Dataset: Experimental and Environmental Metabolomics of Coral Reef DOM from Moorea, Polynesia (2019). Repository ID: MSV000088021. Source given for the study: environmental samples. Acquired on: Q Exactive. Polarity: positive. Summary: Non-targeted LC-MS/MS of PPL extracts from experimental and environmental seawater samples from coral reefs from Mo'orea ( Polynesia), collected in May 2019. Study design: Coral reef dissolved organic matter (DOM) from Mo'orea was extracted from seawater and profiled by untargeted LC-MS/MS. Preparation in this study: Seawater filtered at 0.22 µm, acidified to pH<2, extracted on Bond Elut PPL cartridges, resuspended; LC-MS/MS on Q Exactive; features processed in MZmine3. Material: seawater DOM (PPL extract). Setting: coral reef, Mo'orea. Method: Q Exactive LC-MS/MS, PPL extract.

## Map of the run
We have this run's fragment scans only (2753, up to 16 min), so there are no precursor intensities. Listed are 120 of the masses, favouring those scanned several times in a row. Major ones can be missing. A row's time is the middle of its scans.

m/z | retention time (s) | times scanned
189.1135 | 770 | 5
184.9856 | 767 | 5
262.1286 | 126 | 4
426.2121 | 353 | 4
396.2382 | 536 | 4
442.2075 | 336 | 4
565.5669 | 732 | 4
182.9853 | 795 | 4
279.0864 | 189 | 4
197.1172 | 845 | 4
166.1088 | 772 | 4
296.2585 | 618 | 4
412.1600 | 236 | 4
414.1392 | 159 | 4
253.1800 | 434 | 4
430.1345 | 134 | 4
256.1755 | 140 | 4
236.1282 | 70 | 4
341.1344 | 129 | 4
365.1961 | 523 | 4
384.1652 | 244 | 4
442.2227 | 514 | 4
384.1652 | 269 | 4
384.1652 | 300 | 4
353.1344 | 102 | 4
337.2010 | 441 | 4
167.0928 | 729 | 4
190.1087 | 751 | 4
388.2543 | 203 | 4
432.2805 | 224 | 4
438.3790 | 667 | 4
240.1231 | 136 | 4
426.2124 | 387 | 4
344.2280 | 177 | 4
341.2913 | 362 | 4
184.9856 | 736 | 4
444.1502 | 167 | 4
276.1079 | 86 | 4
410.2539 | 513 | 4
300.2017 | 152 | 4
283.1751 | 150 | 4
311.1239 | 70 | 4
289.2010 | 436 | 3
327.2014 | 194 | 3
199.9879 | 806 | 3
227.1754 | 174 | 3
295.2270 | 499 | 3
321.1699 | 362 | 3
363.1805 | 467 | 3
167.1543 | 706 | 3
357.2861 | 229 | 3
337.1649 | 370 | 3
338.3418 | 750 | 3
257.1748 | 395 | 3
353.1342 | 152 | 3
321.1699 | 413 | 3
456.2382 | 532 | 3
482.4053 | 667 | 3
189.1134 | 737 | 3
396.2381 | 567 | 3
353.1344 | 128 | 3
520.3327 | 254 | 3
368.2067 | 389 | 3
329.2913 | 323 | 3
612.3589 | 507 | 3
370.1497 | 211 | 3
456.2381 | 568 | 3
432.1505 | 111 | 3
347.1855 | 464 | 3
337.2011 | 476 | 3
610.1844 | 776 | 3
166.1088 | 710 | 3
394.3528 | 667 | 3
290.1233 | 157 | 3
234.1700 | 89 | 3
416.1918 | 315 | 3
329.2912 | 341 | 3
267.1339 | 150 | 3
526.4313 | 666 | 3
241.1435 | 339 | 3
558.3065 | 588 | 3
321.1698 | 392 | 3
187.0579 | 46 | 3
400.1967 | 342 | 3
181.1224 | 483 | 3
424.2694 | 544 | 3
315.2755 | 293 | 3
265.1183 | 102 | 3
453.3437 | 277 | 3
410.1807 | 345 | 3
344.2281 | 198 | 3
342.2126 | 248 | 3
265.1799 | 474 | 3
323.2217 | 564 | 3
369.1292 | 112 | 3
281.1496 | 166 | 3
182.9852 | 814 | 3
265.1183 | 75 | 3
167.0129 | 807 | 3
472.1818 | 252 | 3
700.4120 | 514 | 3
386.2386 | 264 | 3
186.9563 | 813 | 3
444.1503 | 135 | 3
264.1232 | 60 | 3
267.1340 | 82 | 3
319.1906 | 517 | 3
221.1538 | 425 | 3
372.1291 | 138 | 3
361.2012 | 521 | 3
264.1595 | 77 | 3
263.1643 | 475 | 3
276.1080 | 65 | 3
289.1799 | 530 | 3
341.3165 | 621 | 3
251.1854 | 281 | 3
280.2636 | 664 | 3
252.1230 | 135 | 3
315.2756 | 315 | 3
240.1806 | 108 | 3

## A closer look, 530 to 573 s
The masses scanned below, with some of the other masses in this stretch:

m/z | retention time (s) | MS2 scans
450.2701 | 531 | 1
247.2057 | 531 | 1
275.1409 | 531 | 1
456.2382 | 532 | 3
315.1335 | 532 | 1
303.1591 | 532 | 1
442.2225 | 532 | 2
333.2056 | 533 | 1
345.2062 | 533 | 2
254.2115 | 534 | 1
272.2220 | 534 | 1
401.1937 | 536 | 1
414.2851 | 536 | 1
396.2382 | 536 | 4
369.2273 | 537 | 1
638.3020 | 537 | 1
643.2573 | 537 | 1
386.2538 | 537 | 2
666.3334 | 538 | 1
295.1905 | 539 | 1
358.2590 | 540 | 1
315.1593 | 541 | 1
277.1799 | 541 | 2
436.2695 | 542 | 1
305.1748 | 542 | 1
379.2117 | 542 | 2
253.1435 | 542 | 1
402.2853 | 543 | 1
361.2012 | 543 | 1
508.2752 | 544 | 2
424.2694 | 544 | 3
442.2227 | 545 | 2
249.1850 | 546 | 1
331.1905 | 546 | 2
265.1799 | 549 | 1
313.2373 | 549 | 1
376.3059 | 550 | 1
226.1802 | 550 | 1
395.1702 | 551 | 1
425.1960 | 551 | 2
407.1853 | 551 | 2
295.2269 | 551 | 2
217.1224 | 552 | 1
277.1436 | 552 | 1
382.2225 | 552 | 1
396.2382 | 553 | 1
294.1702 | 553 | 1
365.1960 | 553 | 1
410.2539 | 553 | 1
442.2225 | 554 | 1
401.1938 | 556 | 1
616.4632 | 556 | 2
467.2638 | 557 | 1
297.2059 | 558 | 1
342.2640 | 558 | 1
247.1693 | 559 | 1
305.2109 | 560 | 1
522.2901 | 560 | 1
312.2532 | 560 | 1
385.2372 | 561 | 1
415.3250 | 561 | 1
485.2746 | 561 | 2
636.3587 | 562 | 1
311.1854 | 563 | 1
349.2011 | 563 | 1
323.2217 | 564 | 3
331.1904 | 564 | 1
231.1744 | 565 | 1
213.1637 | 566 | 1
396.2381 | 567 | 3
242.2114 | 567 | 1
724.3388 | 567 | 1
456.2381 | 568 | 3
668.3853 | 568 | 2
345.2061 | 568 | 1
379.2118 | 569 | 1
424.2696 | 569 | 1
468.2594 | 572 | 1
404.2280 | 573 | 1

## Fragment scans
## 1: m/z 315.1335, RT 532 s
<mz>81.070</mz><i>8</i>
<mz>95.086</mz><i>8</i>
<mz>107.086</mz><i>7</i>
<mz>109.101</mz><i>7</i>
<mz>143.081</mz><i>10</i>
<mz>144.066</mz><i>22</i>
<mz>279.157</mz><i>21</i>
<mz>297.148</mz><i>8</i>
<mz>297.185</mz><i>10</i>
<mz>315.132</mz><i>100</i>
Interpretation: Ion C14H25ClNaO4+, likely [M+Na]+ of C14H25ClO4; structure open.
Annotated peaks:
  81.070 C6H9+
  95.086 C7H11+
  107.086 C8H11+
  109.101 C8H13+
  279.157 C14H24NaO4+ (loss of HCl)
  315.132 C14H25ClNaO4+ precursor

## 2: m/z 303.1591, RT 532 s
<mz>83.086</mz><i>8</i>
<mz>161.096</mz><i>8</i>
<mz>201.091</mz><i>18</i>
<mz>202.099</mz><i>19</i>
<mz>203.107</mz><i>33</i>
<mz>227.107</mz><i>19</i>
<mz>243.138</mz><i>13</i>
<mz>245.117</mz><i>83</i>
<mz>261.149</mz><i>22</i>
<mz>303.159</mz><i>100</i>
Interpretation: Composition C18H23O4+; not identified further.
Annotated peaks:
  83.086 C6H11+
  161.096 C11H13O+ (loss of C7H10O3)
  201.091 C13H13O2+ (loss of C5H10O2)
  202.099 C13H14O2+•
  203.107 C13H15O2+ (loss of C5H8O2)
  227.107 C15H15O2+ (loss of C3H8O2)
  243.138 C16H19O2+ (loss of C2H4O2)
  245.117 C15H17O3+ (loss of C3H6O)
  261.149 C16H21O3+ (loss of C2H2O)
  303.159 C18H23O4+ precursor

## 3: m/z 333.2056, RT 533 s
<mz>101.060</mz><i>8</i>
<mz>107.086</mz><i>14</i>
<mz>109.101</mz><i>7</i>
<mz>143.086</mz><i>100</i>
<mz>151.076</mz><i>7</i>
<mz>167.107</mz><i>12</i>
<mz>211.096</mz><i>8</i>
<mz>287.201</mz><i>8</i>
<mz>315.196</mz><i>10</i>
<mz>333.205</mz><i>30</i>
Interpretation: Composition C20H29O4+; not identified further.
Annotated peaks:
  101.060 C5H9O2+
  107.086 C8H11+
  109.101 C8H13+
  143.086 C11H11+ (loss of C9H18O4)
  151.076 C9H11O2+ (loss of C11H18O2)
  167.107 C10H15O2+ (loss of C10H14O2)
  211.096 C11H15O4+ (loss of C9H14)
  287.201 C19H27O2+ (loss of CH2O2)
  315.196 C20H27O3+ (loss of H2O)
  333.205 C20H29O4+ precursor

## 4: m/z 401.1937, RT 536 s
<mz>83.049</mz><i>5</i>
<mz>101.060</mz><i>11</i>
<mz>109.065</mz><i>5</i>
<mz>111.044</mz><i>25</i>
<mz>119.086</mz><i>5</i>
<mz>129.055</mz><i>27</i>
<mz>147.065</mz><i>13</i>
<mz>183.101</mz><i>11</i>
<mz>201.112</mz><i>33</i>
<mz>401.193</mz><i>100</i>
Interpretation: Ion C21H30NaO6+, likely [M+Na]+ of C21H30O6; structure open.
Annotated peaks:
  83.049 C5H7O+
  101.060 C5H9O2+
  109.065 C7H9O+
  111.044 C6H7O2+
  119.086 C9H11+
  129.055 C6H9O3+
  147.065 C6H11O4+
  183.101 C10H15O3+
  201.112 C10H17O4+
  401.193 C21H30NaO6+ precursor

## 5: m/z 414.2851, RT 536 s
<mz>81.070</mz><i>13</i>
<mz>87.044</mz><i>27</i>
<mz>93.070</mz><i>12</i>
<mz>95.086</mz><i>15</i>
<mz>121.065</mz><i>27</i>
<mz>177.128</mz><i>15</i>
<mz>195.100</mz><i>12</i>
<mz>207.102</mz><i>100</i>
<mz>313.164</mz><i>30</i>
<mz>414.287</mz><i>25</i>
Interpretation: Ion C22H40NO6+, likely [M+NH4]+ of C22H36O6; structure open.
Annotated peaks:
  81.070 C6H9+
  87.044 C4H7O2+
  93.070 C7H9+
  95.086 C7H11+
  121.065 C8H9O+
  177.128 C12H17O+
  207.102 C12H15O3+
  313.164 C16H25O6+ (loss of C6H15N)
  414.287 C22H40NO6+ precursor

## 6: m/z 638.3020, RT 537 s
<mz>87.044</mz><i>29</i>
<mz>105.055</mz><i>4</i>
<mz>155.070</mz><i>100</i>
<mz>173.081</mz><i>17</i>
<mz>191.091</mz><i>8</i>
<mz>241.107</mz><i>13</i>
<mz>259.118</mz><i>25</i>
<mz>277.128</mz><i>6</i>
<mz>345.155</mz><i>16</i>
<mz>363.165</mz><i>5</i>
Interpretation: [M+NH4]+ of C28H44O15, probably CC(O)CC(=O)OC(C)CC(=O)OC(C)CC(=O)OC(C)CC(=O)OC(C)CC(=O)OC(C)CC(=O)OC(C)CC(=O)O. Likely class: Carboxylic acids and derivatives.
Chance of each structure for C28H44O15 [M+NH4]+:
  CC(O)CC(=O)OC(C)CC(=O)OC(C)CC(=O)OC(C)CC(=O)OC(C)CC(=O)OC(C)CC(=O)OC(C)CC(=O)O (0.75)
  none of these (0.25)
Annotated peaks:
  87.044 C4H7O2+
  105.055 C4H9O3+
  155.070 C8H11O3+
  173.081 C8H13O4+
  191.091 C8H15O5+
  241.107 C12H17O5+
  259.118 C12H19O6+
  277.128 C12H21O7+
  345.155 C16H25O8+
  363.165 C16H27O9+

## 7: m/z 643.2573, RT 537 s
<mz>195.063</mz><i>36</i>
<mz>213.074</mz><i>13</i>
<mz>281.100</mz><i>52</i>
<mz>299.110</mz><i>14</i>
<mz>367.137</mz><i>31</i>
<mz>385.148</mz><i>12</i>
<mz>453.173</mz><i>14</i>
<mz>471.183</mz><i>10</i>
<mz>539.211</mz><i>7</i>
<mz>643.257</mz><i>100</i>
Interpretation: Elutes with scan 6, and the two masses fit one molecule, C28H44O15, as [M+NH4]+ there and [M+Na]+ here. [M+Na]+ of C28H44O15; best candidate, uncertain: CC(O)CC(=O)OC(C)CC(=O)OC(C)CC(=O)OC(C)CC(=O)OC(C)CC(=O)OC(C)CC(=O)OC(C)CC(=O)O. Likely class: Carboxylic acids and derivatives.
Chance of each structure for C28H44O15 [M+Na]+:
  CC(O)CC(=O)OC(C)CC(=O)OC(C)CC(=O)OC(C)CC(=O)OC(C)CC(=O)OC(C)CC(=O)OC(C)CC(=O)O (0.53)
  none of these (0.47)
Annotated peaks:
  195.063 C8H12NaO4+
  213.074 C8H14NaO5+
  281.100 C12H18NaO6+
  299.110 C12H20NaO7+
  367.137 C16H24NaO8+
  385.148 C16H26NaO9+
  453.173 C20H30NaO10+ (loss of C8H14O5)
  471.183 C20H32NaO11+ (loss of C8H12O4)
  643.257 C28H44NaO15+ precursor

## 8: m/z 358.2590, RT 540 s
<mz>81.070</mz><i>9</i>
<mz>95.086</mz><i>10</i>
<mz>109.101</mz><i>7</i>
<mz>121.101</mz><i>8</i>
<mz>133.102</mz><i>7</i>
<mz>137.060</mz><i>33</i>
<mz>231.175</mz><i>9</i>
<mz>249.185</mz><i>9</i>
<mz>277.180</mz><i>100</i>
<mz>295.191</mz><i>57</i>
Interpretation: Tentatively COC(=O)CCCCCCCCCCC1(OC)OC(=O)C(C)=C1C or a related isomer (C19H32O5, [M+NH4]+).
Annotated peaks:
  81.070 C6H9+
  95.086 C7H11+
  109.101 C8H13+
  121.101 C9H13+
  133.102 C10H13+
  137.060 C8H9O2+
  231.175 C16H23O+
  249.185 C16H25O2+
  277.180 C17H25O3+
  295.191 C17H27O4+

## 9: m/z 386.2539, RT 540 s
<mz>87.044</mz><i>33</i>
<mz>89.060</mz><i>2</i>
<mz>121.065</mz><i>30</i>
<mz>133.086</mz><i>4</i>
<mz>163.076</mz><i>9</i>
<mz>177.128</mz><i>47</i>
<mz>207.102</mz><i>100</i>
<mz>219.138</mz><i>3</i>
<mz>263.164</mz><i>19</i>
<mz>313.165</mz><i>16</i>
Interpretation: [M+NH4]+ of C20H32O6, probably Cc1cc(CCC(=O)OCCOCCOCCO)cc(C(C)(C)C)c1O. Likely class: Benzene and substituted derivatives.
Chance of each structure for C20H32O6 [M+NH4]+:
  Cc1cc(CCC(=O)OCCOCCOCCO)cc(C(C)(C)C)c1O (0.80)
  none of these (0.20)
Annotated peaks:
  87.044 C4H7O2+
  121.065 C8H9O+
  163.076 C10H11O2+
  177.128 C12H17O+ (*Cc1cc(C)c(O)c(C(C)(C)C)c1)
  207.102 C12H15O3+
  313.165 C16H25O6+ (*c1cc(CCC(=O)OCCOCCOCCO)cc(C)c1O)

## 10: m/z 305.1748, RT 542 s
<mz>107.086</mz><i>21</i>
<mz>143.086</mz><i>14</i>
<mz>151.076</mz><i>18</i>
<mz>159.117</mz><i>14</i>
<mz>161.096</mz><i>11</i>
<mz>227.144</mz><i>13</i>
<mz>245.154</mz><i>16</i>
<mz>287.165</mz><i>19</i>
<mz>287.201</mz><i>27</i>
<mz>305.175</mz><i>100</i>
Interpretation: Composition C18H25O4+; not identified further.
Annotated peaks:
  107.086 C8H11+ (loss of C10H14O4)
  143.086 C11H11+ (loss of C7H14O4)
  151.076 C9H11O2+ (loss of C9H14O2)
  159.117 C12H15+ (loss of C6H10O4)
  161.096 C11H13O+ (loss of C7H12O3)
  227.144 C16H19O+ (loss of C2H6O3)
  245.154 C16H21O2+ (loss of C2H4O2)
  287.165 C18H23O3+ (loss of H2O)
  305.175 C18H25O4+ precursor

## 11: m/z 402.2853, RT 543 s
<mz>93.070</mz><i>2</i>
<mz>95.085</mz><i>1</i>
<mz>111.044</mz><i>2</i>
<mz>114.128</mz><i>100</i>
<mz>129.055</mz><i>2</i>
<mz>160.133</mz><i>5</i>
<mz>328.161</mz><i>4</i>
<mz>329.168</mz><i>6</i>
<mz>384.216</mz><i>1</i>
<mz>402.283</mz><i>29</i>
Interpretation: Tentative composition C21H40NO6+. A better scan would help confirm this.
Annotated peaks:
  160.133 C8H18NO2+
  402.283 C21H40NO6+ precursor

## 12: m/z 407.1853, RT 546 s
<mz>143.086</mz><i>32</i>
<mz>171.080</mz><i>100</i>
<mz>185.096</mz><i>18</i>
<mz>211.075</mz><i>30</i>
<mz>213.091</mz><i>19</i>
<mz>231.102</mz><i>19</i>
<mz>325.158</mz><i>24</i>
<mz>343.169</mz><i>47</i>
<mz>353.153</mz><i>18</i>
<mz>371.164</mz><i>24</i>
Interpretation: Composition C25H27O5+; not identified further.
Annotated peaks:
  143.086 C11H11+
  171.080 C12H11O+
  185.096 C13H13O+
  211.075 C14H11O2+ (loss of C11H16O3)
  213.091 C14H13O2+ (loss of C11H14O3)
  231.102 C14H15O3+ (loss of C11H12O2)
  325.158 C24H21O+
  343.169 C24H23O2+ (loss of CH2O2 + H2O)
  353.153 C25H21O2+ (loss of 3 H2O)
  371.164 C25H23O3+ (loss of 2 H2O)

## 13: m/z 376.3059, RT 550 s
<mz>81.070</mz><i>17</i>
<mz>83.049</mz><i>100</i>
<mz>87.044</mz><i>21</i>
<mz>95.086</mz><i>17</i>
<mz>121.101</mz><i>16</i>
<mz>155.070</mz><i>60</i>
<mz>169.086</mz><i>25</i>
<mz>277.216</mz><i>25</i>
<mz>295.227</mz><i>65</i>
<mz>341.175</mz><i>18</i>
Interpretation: Tentative composition C20H42NO5+.
Annotated peaks:
  81.070 C6H9+
  83.049 C5H7O+
  87.044 C4H7O2+
  95.086 C7H11+
  121.101 C9H13+
  155.070 C8H11O3+
  169.086 C9H13O3+
  277.216 C18H29O2+
  295.227 C18H31O3+

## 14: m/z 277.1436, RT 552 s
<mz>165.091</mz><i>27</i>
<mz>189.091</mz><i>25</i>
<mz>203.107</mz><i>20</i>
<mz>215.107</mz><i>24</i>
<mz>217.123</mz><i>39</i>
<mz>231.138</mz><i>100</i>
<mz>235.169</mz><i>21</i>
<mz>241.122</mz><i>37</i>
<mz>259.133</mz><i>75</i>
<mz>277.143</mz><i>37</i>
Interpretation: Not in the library, but it fragments like Terrecyclic Acid (C=C1C(=O)CC2C3CCC(C(=O)O)C12CC3(C)C) offset by +27.9949 = +CO. (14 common, 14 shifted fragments) That gives C16H20O4 ([M+H]+). The scaffold is a hypothesis.
Annotated peaks:
  165.091 C10H13O2+ (loss of C6H8O2)
  189.091 C12H13O2+ (loss of C4H8O2)
  203.107 C13H15O2+ (loss of C3H6O2)
  217.123 C14H17O2+ (loss of C2H4O2)
  231.138 C15H19O2+ (loss of CH2O2)
  241.122 C16H17O2+ (loss of 2 H2O)
  259.133 C16H19O3+ (loss of H2O)
  277.143 C16H21O4+ precursor

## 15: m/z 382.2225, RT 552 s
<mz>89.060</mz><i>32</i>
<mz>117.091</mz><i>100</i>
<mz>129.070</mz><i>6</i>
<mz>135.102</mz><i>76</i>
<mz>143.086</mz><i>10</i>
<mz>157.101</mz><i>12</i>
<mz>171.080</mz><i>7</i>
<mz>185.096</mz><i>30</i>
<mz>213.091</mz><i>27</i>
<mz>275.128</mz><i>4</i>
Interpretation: Ion C20H32NO6+, likely [M+NH4]+ of C20H28O6; structure open.
Annotated peaks:
  89.060 C4H9O2+
  117.091 C6H13O2+
  129.070 C10H9+
  135.102 C6H15O3+
  143.086 C11H11+
  157.101 C12H13+
  171.080 C12H11O+
  185.096 C13H13O+

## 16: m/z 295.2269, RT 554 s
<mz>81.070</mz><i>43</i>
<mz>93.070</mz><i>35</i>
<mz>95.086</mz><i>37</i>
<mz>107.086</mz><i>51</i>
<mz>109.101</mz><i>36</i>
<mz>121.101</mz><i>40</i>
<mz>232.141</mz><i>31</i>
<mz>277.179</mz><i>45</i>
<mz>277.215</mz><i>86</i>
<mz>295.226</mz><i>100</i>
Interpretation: Composition C18H31O3+; not identified further.
Annotated peaks:
  81.070 C6H9+
  93.070 C7H9+
  95.086 C7H11+
  107.086 C8H11+ (loss of C10H20O3)
  109.101 C8H13+ (loss of C10H18O3)
  121.101 C9H13+ (loss of C9H18O3)
  295.226 C18H31O3+ precursor

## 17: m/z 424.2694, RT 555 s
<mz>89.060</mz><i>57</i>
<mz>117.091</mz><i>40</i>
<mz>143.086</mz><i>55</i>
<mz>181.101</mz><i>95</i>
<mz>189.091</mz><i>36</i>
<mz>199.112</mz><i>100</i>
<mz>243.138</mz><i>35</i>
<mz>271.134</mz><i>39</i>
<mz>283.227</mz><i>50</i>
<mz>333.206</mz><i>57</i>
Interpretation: Ion C23H38NO6+, likely [M+NH4]+ of C23H34O6; structure open.
Annotated peaks:
  117.091 C6H13O2+
  143.086 C11H11+
  181.101 C14H13+
  189.091 C12H13O2+
  199.112 C14H15O+
  283.227 C17H31O3+ (loss of C6H7NO3)
  333.206 C20H29O4+ (loss of C3H9NO2)

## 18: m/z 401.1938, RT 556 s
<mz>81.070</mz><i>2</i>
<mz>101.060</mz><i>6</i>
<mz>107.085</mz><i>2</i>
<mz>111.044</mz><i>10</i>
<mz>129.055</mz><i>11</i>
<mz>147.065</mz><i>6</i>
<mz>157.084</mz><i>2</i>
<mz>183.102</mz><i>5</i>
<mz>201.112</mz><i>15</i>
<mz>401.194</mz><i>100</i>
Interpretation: Ion C21H30NaO6+, likely [M+Na]+ of C21H30O6; structure open.
Annotated peaks:
  81.070 C6H9+
  101.060 C5H9O2+
  107.085 C8H11+
  111.044 C6H7O2+
  129.055 C6H9O3+
  147.065 C6H11O4+
  157.084 C6H14NaO3+
  183.102 C10H15O3+
  201.112 C10H17O4+
  401.194 C21H30NaO6+ precursor

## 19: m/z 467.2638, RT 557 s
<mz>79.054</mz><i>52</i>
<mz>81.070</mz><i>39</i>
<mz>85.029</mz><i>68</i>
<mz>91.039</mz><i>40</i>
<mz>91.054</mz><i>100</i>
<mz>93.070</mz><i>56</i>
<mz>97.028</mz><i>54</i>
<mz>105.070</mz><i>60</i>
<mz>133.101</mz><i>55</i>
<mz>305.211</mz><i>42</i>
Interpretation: Likely the lipid MGMG 16:4 (C25H40O9, [M+H-H2O]+).
Annotated peaks:
  79.054 C6H7+
  81.070 C6H9+
  85.029 C4H5O2+
  91.039 C3H7O3+
  91.054 C7H7+
  93.070 C7H9+
  97.028 C5H5O2+
  105.070 C8H9+
  133.101 C10H13+
  305.211 C19H29O3+ (loss of C6H10O5)

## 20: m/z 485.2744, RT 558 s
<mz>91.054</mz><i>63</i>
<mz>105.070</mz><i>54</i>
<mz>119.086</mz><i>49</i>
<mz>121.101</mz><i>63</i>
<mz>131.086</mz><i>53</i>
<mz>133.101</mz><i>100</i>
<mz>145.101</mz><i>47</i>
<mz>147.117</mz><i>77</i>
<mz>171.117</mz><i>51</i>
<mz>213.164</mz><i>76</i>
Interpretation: Appears at about the same time as scan 19, and together they fit one molecule, C25H40O9, as [M+H-H2O]+ there and [M+H]+ here. A weak lead: MGMG 16:4, C25H40O9, [M+H]+.
Annotated peaks:
  91.054 C7H7+
  105.070 C8H9+
  119.086 C9H11+
  121.101 C9H13+
  131.086 C10H11+
  133.101 C10H13+
  145.101 C11H13+
  147.117 C11H15+
  171.117 C13H15+
  213.164 C16H21+

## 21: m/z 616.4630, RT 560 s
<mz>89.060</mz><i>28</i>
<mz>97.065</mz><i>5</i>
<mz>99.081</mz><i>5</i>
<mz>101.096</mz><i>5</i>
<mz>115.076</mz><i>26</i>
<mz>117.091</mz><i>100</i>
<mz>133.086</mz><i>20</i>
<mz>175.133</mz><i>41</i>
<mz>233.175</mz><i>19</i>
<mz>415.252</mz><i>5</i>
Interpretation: Likely PPG (10), CC(O)COC(C)COC(C)COC(C)COC(C)COC(C)COC(C)COC(C)COC(C)COC(C)CO or a close isomer (C30H62O11, [M+NH4]+). Likely class: Organooxygen compounds.
Chance of each structure for C30H62O11 [M+NH4]+:
  PPG (10), CC(O)COC(C)COC(C)COC(C)COC(C)COC(C)COC(C)COC(C)COC(C)COC(C)CO (0.46)
  CC(O)COC(C)COC(C)COC(C)COC(C)COCC(C)OCC(C)OCC(C)OCC(C)OCC(C)O (0.05)
  none of these (0.49)
Annotated peaks:
  89.060 C4H9O2+
  97.065 C6H9O+
  99.081 C6H11O+
  101.096 C6H13O+
  115.076 C6H11O2+
  117.091 C6H13O2+
  133.086 C6H13O3+
  175.133 C9H19O3+
  233.175 C12H25O4+

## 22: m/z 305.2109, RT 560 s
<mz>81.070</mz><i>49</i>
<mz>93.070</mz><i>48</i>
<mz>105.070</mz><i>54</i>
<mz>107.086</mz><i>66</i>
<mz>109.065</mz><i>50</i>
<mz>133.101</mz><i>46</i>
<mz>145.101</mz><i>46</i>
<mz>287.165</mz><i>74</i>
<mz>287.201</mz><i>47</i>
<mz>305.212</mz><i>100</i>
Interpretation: Composition C19H29O3+; not identified further.
Annotated peaks:
  81.070 C6H9+
  93.070 C7H9+
  105.070 C8H9+
  107.086 C8H11+ (loss of C11H18O3)
  109.065 C7H9O+ (loss of C12H20O2)
  133.101 C10H13+ (loss of C9H16O3)
  145.101 C11H13+ (loss of C8H16O3)
  287.201 C19H27O2+ (loss of H2O)
  305.212 C19H29O3+ precursor

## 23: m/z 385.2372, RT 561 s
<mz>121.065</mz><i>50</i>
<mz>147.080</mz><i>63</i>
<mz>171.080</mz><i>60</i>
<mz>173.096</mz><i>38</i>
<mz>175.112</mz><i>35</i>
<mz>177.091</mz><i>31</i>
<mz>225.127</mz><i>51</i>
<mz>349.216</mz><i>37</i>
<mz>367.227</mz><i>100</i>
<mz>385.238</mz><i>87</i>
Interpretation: Composition C24H33O4+; not identified further. Likely class: Steroids and steroid derivatives.
Annotated peaks:
  121.065 C8H9O+
  147.080 C10H11O+
  171.080 C12H11O+
  173.096 C12H13O+
  175.112 C12H15O+
  177.091 C11H13O2+
  225.127 C16H17O+ (loss of C8H16O3)
  349.216 C24H29O2+ (loss of 2 H2O)
  367.227 C24H31O3+ (loss of H2O)
  385.238 C24H33O4+ precursor

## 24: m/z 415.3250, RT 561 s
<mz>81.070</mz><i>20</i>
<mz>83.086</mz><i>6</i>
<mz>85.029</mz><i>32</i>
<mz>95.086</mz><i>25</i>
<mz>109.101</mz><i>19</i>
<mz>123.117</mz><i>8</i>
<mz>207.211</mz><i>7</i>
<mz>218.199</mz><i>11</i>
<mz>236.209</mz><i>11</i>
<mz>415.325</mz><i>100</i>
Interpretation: Low-mass fragments fit 123.117 C9H15+, 109.101 C8H13+, 95.086 C7H11+, 85.029 C4H5O2+, 83.086 C6H11+, 81.070 C6H9+. No formula scored well. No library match.

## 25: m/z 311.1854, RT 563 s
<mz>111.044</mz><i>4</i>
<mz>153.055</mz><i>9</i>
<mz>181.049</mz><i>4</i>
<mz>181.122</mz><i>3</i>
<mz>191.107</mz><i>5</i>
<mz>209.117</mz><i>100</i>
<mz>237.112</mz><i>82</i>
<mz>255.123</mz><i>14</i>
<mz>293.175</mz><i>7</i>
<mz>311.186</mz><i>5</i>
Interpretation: Ion C17H27O5+, likely [M+H]+ of C17H26O5; structure open.
Annotated peaks:
  111.044 C6H7O2+
  153.055 C8H9O3+ (loss of C9H18O2)
  181.049 C9H9O4+ (loss of C8H18O)
  191.107 C12H15O2+ (loss of C5H12O3)
  209.117 C12H17O3+ (loss of C5H10O2)
  237.112 C13H17O4+ (loss of C4H10O)
  255.123 C13H19O5+ (loss of C4H8)
  293.175 C17H25O4+ (loss of H2O)
  311.186 C17H27O5+ precursor

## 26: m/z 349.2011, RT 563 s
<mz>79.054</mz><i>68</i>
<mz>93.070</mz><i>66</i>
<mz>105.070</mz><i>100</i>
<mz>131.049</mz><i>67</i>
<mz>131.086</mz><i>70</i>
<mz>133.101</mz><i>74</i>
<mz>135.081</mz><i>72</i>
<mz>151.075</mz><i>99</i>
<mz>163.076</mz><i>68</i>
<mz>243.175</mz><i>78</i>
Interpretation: Ion C20H29O5+, likely [M+H]+ of C20H28O5; structure open.
Annotated peaks:
  79.054 C6H7+
  93.070 C7H9+
  105.070 C8H9+
  131.049 C9H7O+
  131.086 C10H11+
  133.101 C10H13+
  135.081 C9H11O+
  151.075 C9H11O2+ (loss of C11H18O3)
  163.076 C10H11O2+ (loss of C10H18O3)
  243.175 C17H23O+ (loss of C3H6O4)

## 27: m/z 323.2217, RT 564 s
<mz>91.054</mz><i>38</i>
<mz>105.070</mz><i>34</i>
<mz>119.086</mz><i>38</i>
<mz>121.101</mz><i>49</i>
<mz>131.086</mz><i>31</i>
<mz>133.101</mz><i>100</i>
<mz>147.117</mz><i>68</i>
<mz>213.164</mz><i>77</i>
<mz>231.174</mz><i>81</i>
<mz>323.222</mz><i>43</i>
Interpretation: Composition C19H31O4+; not identified further.
Annotated peaks:
  91.054 C7H7+
  105.070 C8H9+
  119.086 C9H11+
  121.101 C9H13+
  131.086 C10H11+ (loss of C9H20O4)
  133.101 C10H13+ (loss of C9H18O4)
  147.117 C11H15+ (loss of C8H16O4)
  213.164 C16H21+
  231.174 C16H23O+ (loss of C3H8O3)
  323.222 C19H31O4+ precursor

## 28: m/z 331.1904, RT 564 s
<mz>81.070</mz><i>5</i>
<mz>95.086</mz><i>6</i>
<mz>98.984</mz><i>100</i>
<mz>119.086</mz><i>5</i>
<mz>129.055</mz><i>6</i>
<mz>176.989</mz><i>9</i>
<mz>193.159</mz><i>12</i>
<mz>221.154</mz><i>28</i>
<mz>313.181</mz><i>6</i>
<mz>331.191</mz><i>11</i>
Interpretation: Composition C20H27O4+; not identified further. Much of the strong signal is not assigned to this ion.

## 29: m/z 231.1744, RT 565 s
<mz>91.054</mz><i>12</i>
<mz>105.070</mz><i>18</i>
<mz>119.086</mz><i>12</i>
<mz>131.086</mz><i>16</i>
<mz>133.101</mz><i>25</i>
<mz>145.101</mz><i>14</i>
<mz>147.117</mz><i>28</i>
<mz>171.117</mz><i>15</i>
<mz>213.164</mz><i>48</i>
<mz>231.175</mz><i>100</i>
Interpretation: Composition C16H23O+; not identified further.
Annotated peaks:
  91.054 C7H7+ (loss of C9H16O)
  105.070 C8H9+ (loss of C8H14O)
  119.086 C9H11+ (loss of C7H12O)
  131.086 C10H11+ (loss of C6H12O)
  133.101 C10H13+ (loss of C6H10O)
  145.101 C11H13+ (loss of C5H10O)
  147.117 C11H15+ (loss of C5H8O)
  171.117 C13H15+ (loss of C3H8O)
  213.164 C16H21+ (loss of H2O)
  231.175 C16H23O+ precursor

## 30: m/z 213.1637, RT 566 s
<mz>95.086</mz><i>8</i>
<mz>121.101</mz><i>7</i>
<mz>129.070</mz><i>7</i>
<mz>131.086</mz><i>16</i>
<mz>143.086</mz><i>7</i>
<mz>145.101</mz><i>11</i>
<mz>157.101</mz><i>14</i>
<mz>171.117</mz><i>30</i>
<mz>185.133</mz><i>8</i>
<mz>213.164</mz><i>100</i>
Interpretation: Composition C16H21+; not identified further.
Annotated peaks:
  95.086 C7H11+ (loss of C9H10)
  121.101 C9H13+ (loss of C7H8)
  129.070 C10H9+ (loss of C6H12)
  131.086 C10H11+ (loss of C6H10)
  143.086 C11H11+ (loss of C5H10)
  145.101 C11H13+ (loss of C5H8)
  157.101 C12H13+ (loss of C4H8)
  171.117 C13H15+ (loss of C3H6)
  185.133 C14H17+ (loss of C2H4)
  213.164 C16H21+ precursor

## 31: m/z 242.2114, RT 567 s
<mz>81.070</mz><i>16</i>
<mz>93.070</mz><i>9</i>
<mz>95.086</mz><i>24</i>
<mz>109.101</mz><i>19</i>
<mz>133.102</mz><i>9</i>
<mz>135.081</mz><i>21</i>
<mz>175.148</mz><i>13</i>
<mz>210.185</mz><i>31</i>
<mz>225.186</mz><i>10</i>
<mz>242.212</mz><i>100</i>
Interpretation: Composition C14H28NO2+; not identified further.
Annotated peaks:
  81.070 C6H9+ (loss of C8H19NO2)
  93.070 C7H9+
  95.086 C7H11+ (loss of C7H17NO2)
  109.101 C8H13+ (loss of C6H15NO2)
  133.102 C10H13+
  175.148 C13H19+
  210.185 C13H24NO+ (loss of CH4O)
  225.186 C14H25O2+ (loss of NH3)
  242.212 C14H28NO2+ precursor

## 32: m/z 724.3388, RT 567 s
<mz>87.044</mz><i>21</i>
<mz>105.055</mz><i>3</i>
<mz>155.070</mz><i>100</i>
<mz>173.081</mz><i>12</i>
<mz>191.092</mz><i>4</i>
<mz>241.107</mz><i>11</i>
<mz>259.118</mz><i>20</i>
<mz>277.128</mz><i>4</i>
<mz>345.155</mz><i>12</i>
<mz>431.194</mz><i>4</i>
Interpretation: Ion C32H54NO17+, likely [M+NH4]+ of C32H50O17; structure open. Likely class: Carboxylic acids and derivatives.
Chance of each structure for C32H50O17 [M+NH4]+:
  CC(O)CC(=O)OC(C)CC(=O)OC(C)CC(=O)OC(C)CC(=O)OC(C)CC(=O)OC(C)CC(=O)OC(C)CC(=O)OC(C)CC(=O)O (in silico) (0.24)
  none of these (0.76)
Annotated peaks:
  87.044 C4H7O2+
  155.070 C8H11O3+
  173.081 C8H13O4+
  191.092 C8H15O5+
  241.107 C12H17O5+
  259.118 C12H19O6+
  345.155 C16H25O8+

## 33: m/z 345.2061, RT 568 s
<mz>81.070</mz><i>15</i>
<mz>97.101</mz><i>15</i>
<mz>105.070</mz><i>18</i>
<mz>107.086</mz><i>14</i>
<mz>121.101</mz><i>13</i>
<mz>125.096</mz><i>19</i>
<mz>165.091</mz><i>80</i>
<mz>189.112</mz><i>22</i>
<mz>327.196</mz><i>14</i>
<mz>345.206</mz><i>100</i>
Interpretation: Composition C21H29O4+; not identified further.
Annotated peaks:
  81.070 C6H9+
  97.101 C7H13+
  105.070 C8H9+
  107.086 C8H11+
  121.101 C9H13+
  125.096 C8H13O+
  165.091 C10H13O2+ (loss of C11H16O2)
  189.112 C9H17O4+ (loss of C12H12)
  327.196 C21H27O3+ (loss of H2O)
  345.206 C21H29O4+ precursor

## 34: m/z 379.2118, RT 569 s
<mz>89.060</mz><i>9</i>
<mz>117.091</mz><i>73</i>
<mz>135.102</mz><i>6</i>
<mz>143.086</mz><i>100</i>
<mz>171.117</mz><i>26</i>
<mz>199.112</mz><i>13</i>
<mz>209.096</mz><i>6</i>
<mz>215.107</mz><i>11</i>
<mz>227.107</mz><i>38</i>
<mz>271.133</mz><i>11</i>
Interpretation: Ion C21H31O6+, likely [M+H]+ of C21H30O6; structure open.
Annotated peaks:
  117.091 C6H13O2+
  135.102 C6H15O3+
  143.086 C11H11+
  171.117 C13H15+
  199.112 C14H15O+ (loss of C7H16O5)
  215.107 C14H15O2+ (loss of C7H16O4)

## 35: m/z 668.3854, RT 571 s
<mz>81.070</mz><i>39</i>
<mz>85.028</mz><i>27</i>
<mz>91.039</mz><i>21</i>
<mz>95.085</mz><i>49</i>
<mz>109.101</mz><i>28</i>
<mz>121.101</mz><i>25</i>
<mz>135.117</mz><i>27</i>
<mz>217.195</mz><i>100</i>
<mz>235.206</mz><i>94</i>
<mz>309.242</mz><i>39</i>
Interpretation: Tentative composition C31H58NO14+.
Annotated peaks:
  81.070 C6H9+
  85.028 C4H5O2+
  91.039 C3H7O3+
  95.085 C7H11+
  109.101 C8H13+
  121.101 C9H13+
  135.117 C10H15+
  217.195 C16H25+
  235.206 C16H27O+
  309.242 C19H33O3+

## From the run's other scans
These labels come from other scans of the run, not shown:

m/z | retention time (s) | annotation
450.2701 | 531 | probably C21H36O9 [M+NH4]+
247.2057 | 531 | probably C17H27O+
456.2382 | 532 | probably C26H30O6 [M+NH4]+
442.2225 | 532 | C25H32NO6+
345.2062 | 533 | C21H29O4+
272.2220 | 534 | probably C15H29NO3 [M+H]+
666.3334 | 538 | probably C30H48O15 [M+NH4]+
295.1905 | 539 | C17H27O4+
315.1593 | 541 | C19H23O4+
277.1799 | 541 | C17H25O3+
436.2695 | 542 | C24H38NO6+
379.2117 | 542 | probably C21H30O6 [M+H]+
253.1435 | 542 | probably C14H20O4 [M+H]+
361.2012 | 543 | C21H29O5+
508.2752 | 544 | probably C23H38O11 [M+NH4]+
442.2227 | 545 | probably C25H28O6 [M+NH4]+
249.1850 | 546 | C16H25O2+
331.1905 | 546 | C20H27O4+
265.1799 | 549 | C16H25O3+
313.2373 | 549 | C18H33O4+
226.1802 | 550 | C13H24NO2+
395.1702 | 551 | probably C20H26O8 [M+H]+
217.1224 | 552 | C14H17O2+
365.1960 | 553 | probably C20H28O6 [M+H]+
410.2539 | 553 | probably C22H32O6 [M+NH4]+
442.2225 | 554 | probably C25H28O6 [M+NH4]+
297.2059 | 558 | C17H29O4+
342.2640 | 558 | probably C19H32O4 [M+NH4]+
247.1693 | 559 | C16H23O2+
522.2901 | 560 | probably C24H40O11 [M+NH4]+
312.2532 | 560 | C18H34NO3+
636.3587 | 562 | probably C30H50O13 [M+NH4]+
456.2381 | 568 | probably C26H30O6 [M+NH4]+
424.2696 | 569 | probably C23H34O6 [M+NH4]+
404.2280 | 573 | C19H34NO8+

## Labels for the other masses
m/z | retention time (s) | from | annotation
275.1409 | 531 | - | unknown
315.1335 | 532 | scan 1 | probably C14H25ClO4 [M+Na]+
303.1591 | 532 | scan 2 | C18H23O4+
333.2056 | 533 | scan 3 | C20H29O4+
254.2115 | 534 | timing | probably [M+H-H2O]+ of the molecule that gives 272.2220 (C15H29NO3)
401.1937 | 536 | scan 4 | probably C21H30O6 [M+Na]+
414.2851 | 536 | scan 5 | probably C22H36O6 [M+NH4]+
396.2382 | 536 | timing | probably [M+NH4]+ of the molecule that gives 401.1937 (C21H30O6)
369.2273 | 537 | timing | probably [M+H]+ of the molecule that gives 386.2538 (likely Cc1cc(CCC(=O)OCCOCCOCCO)cc(C(C)(C)C)c1O), usually a lab contaminant
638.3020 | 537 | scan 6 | likely CC(O)CC(=O)OC(C)CC(=O)OC(C)CC(=O)OC(C)CC(=O)OC(C)CC(=O)OC(C)CC(=O)OC(C)CC(=O)O, C28H44O15 [M+NH4]+, usually a lab contaminant
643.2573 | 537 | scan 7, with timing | probably [M+Na]+ of the molecule that gives 638.3020 (C28H44O15), usually a lab contaminant
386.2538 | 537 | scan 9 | likely Cc1cc(CCC(=O)OCCOCCOCCO)cc(C(C)(C)C)c1O, C20H32O6 [M+NH4]+, usually a lab contaminant
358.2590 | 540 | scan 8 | tentatively COC(=O)CCCCCCCCCCC1(OC)OC(=O)C(C)=C1C or an isomer, C19H32O5 [M+NH4]+
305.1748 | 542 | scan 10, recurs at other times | C18H25O4+ (perhaps background, or a peak's tail)
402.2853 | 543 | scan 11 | tentatively C21H40NO6+
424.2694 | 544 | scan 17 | probably C23H34O6 [M+NH4]+
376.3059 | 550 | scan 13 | tentatively C20H42NO5+
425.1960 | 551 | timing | probably [M+H]+ of the molecule that gives 442.2225 (C25H28O6)
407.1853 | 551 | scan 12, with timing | probably [M+H-H2O]+ of the molecule that gives 442.2225 (C25H28O6)
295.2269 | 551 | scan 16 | C18H31O3+
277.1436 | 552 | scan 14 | probably C16H20O4 [M+H]+
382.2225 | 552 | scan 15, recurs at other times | probably C20H28O6 [M+NH4]+ (perhaps background, or a peak's tail)
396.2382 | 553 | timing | probably [M+NH4]+ of the molecule that gives 401.1938 (C21H30O6)
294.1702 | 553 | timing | probably [M+NH4]+ of the molecule that gives 277.1436 (C16H20O4)
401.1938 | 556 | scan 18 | probably C21H30O6 [M+Na]+
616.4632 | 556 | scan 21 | likely PPG (10) or an isomer, C30H62O11 [M+NH4]+, usually a lab contaminant
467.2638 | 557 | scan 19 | likely MGMG 16:4, C25H40O9 [M+H-H2O]+
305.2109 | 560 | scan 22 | C19H29O3+
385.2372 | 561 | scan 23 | C24H33O4+
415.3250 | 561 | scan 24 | unknown
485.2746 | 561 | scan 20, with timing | probably [M+H]+ of the molecule that gives 467.2638 (likely MGMG 16:4)
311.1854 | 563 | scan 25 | probably C17H26O5 [M+H]+
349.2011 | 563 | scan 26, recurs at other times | probably C20H28O5 [M+H]+ (perhaps background, or a peak's tail)
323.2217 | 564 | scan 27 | C19H31O4+
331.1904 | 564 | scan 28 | probably C20H27O4+ (the spectrum may be mixed)
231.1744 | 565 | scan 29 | C16H23O+
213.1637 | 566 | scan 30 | C16H21+
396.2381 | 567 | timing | probably [M+NH4]+ of the molecule that gives 379.2118 (C21H30O6)
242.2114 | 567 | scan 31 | C14H28NO2+
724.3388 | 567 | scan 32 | probably C32H50O17 [M+NH4]+
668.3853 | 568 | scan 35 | tentatively C31H58NO14+
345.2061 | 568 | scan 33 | C21H29O4+
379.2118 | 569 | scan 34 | probably C21H30O6 [M+H]+
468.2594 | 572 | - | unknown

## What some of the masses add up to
- At 534 s, 2 masses probably come from one molecule, C15H29NO3: 272.2220 [M+H]+ and 254.2115 [M+H-H2O]+.
- At 536 s, 2 masses probably come from one molecule, C21H30O6: 401.1937 [M+Na]+ and 396.2382 [M+NH4]+.
- At 537 s, 2 masses probably come from one molecule, likely CC(O)CC(=O)OC(C)CC(=O)OC(C)CC(=O)OC(C)CC(=O)OC(C)CC(=O)OC(C)CC(=O)OC(C)CC(=O)O (C28H44O15), usually a lab contaminant: 638.3020 [M+NH4]+ and 643.2573 [M+Na]+.
- At 537 s, 2 masses probably come from one molecule, likely Cc1cc(CCC(=O)OCCOCCOCCO)cc(C(C)(C)C)c1O (C20H32O6), usually a lab contaminant: 386.2538 [M+NH4]+ and 369.2273 [M+H]+.
- At 552 s, 2 masses probably come from one molecule, C16H20O4: 277.1436 [M+H]+ and 294.1702 [M+NH4]+.
- At 554 s, 3 masses probably come from one molecule, C25H28O6: 442.2225 [M+NH4]+, 425.1960 [M+H]+ and 407.1853 [M+H-H2O]+.
- At 556 s, 2 masses probably come from one molecule, C21H30O6: 401.1938 [M+Na]+ and 396.2382 [M+NH4]+.
- At 557 s, 2 masses probably come from one molecule, likely MGMG 16:4 (C25H40O9): 467.2638 [M+H-H2O]+ and 485.2746 [M+H]+.
- At 569 s, 2 masses probably come from one molecule, C21H30O6: 379.2118 [M+H]+ and 396.2381 [M+NH4]+.